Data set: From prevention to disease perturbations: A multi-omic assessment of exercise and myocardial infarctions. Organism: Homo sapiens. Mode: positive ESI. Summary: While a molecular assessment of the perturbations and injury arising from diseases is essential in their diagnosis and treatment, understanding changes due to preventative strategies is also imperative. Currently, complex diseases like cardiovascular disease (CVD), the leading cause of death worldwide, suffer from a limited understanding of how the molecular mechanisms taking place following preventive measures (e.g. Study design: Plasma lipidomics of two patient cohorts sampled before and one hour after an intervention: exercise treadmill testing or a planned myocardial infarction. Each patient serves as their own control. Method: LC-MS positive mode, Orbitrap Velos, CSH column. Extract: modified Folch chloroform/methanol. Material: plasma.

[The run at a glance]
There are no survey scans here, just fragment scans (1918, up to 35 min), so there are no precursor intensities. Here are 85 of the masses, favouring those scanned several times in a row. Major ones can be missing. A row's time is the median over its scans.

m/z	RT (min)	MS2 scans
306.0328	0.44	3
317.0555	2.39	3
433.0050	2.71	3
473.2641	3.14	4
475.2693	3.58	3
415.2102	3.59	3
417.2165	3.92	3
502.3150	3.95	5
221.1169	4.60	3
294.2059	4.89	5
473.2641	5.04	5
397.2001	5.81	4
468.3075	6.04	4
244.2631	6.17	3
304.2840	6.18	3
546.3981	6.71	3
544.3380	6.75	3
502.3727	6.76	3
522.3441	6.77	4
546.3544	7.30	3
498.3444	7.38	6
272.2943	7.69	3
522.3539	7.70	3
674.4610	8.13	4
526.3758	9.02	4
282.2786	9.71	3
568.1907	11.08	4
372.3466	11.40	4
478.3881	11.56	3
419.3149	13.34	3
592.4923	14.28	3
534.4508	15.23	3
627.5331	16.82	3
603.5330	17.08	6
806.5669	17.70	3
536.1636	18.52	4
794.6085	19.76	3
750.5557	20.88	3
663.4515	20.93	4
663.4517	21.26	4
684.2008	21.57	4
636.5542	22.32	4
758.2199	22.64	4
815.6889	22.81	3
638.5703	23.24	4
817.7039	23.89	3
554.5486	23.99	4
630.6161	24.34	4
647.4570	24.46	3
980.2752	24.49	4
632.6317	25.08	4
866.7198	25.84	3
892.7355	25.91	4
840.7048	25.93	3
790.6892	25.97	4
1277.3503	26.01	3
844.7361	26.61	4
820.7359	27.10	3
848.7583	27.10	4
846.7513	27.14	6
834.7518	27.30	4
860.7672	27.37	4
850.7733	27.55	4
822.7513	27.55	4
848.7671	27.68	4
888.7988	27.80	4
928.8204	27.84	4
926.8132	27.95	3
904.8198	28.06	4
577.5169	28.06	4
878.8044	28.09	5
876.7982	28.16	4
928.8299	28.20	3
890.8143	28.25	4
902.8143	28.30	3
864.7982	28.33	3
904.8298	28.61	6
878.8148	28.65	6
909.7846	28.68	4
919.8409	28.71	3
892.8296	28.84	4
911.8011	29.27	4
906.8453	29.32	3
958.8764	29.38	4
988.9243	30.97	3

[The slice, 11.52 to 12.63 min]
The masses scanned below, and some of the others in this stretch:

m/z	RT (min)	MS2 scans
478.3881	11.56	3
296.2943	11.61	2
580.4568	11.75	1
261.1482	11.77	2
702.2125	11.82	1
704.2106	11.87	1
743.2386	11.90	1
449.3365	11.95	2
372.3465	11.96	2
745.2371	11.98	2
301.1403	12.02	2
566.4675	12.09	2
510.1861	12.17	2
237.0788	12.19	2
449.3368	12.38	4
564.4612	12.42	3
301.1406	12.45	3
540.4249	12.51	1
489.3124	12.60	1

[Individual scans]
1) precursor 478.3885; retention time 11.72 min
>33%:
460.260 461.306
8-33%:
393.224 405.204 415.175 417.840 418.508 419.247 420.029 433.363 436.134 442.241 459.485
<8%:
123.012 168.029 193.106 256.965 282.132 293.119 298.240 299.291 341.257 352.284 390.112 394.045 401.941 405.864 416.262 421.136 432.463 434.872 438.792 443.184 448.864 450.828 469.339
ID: Best ion formula, uncertain: C29H52NO4+. A better scan would help confirm this. Much of the strong signal is not assigned to this ion.

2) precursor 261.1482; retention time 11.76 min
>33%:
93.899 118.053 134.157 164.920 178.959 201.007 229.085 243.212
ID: Best ion formula, uncertain: C16H21O3+. Another ion of the same compound would help confirm this.

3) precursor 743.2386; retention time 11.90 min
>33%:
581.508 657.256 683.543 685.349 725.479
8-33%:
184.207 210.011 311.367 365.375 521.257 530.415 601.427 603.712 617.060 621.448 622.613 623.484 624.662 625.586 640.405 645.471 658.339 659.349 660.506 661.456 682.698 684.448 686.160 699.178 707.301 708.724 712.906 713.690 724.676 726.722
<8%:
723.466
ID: Best ion formula, uncertain: C33H43O19+. Much of the strong signal is not assigned to this ion.

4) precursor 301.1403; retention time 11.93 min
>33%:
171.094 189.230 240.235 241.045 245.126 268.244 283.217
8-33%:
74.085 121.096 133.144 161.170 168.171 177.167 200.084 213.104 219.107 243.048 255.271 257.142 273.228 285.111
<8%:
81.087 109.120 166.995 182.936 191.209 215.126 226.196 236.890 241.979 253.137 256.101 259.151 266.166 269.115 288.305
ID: The ion is C16H22NaO4+. A better scan would help confirm this.

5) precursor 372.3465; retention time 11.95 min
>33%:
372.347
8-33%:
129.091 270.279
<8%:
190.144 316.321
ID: Best ion formula, uncertain: C22H46NO3+. A better scan would help confirm this. Estimated probability 0.79.
Assigned peaks:
- 129.091 C7H13O2+
- 270.279 C17H36NO+
- 316.321 C19H42NO2+ (loss of C3H4O)
- 372.347 C22H46NO3+ precursor

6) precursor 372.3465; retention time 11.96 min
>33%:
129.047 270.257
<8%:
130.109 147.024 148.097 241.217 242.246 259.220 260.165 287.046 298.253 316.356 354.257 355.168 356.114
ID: Best ion formula, uncertain: C22H46NO3+.

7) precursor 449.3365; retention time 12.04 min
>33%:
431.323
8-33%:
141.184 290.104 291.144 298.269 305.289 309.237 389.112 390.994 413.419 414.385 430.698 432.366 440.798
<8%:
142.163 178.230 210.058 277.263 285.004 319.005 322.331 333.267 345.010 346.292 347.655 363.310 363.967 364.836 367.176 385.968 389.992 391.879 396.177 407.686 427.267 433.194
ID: Best ion formula, uncertain: C26H45N2O4+. A better scan would help confirm this.

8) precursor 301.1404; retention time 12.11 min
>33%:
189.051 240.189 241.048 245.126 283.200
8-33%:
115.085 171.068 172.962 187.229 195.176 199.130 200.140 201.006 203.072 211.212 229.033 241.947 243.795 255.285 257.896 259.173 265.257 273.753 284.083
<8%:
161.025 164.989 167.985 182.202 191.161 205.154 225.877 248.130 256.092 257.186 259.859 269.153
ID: Best ion formula, uncertain: C16H22NaO4+.

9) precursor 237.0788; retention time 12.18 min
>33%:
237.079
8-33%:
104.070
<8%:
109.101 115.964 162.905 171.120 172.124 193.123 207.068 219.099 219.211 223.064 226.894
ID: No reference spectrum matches. No confident formula. Losses from the precursor: CH2O to 207.068. Low-mass fragments fit 109.101 C8H13+.

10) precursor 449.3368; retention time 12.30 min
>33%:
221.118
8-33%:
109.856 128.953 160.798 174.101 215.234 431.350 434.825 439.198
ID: Best ion formula, uncertain: C26H45N2O4+. A better scan would help confirm this.

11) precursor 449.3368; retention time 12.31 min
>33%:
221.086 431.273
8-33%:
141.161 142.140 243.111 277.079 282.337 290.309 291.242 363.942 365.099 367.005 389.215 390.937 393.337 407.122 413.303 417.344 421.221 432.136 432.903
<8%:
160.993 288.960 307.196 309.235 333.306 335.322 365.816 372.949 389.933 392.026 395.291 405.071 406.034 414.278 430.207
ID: Best ion formula, uncertain: C26H45N2O4+. A better scan would help confirm this. Much of the strong signal is not assigned to this ion.

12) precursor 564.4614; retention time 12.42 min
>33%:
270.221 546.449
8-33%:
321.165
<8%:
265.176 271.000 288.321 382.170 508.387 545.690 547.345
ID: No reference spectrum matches. Candidate ion formulas, none certain: C34H62NO5+ 0.93. If right, neutral C34H61NO5, [M+H]+. Under C34H62NO5+: peaks explained: 546.449 C34H60NO4+, 270.221 C19H28N+.

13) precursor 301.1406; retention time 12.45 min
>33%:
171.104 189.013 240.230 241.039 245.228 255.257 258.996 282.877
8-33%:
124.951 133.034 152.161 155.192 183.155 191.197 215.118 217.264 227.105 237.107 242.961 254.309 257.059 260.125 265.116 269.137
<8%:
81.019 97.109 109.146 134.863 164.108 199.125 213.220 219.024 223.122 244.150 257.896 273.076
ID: Best ion formula, uncertain: C16H22NaO4+.

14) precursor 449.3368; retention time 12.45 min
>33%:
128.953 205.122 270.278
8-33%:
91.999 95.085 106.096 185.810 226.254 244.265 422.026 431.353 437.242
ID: Best ion formula, uncertain: C26H45N2O4+. A better scan would help confirm this. Estimated probability 0.82.
Assigned peaks:
- 91.999 C4N2O+•
- 95.085 C7H11+
- 205.122 C13H17O2+
- 270.278 C17H36NO+

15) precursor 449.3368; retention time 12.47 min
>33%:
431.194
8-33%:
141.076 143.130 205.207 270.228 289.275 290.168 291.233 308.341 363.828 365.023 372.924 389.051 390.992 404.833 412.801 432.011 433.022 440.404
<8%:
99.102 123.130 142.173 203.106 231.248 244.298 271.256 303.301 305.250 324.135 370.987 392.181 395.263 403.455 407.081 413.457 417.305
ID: Best ion formula, uncertain: C26H45N2O4+. A better scan would help confirm this. Much of the strong signal is not assigned to this ion.

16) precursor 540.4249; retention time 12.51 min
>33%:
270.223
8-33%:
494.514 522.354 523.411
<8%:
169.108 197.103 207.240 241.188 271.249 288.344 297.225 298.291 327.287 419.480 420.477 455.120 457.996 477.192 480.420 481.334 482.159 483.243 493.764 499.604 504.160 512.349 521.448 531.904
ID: Best ion formula, uncertain: C31H58NO6+. A better scan would help confirm this. Estimated probability 0.81.
Assigned peaks:
- 270.223 C19H28N+

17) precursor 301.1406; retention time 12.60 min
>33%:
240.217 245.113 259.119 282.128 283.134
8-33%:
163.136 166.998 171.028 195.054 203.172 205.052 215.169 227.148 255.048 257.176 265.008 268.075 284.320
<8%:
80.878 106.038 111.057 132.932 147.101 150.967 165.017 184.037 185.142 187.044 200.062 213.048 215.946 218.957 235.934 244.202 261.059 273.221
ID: Best ion formula, uncertain: C16H22NaO4+. A better scan would help confirm this.

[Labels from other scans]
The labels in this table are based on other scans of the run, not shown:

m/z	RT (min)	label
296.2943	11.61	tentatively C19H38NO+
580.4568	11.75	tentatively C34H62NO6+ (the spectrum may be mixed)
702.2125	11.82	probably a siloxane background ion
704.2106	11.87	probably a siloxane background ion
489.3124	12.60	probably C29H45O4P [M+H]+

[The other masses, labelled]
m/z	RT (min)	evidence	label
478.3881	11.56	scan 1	tentatively C29H52NO4+ (the spectrum may be mixed)
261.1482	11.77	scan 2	tentatively C16H21O3+
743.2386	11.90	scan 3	tentatively C33H43O19+ (the spectrum may be mixed)
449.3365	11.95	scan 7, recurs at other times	tentatively C26H45N2O4+ (perhaps background, or a peak's tail)
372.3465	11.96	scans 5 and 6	tentatively C22H46NO3+
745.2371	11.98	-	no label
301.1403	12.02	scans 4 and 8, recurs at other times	probably C16H22NaO4+ (perhaps background, or a peak's tail)
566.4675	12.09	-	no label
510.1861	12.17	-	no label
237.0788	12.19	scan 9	no label
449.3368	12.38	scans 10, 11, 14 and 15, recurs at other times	tentatively C26H45N2O4+ (perhaps background, or a peak's tail)
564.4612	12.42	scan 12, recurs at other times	no label (perhaps background, or a peak's tail)
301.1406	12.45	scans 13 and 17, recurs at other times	tentatively C16H22NaO4+ (perhaps background, or a peak's tail)
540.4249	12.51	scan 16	tentatively C31H58NO6+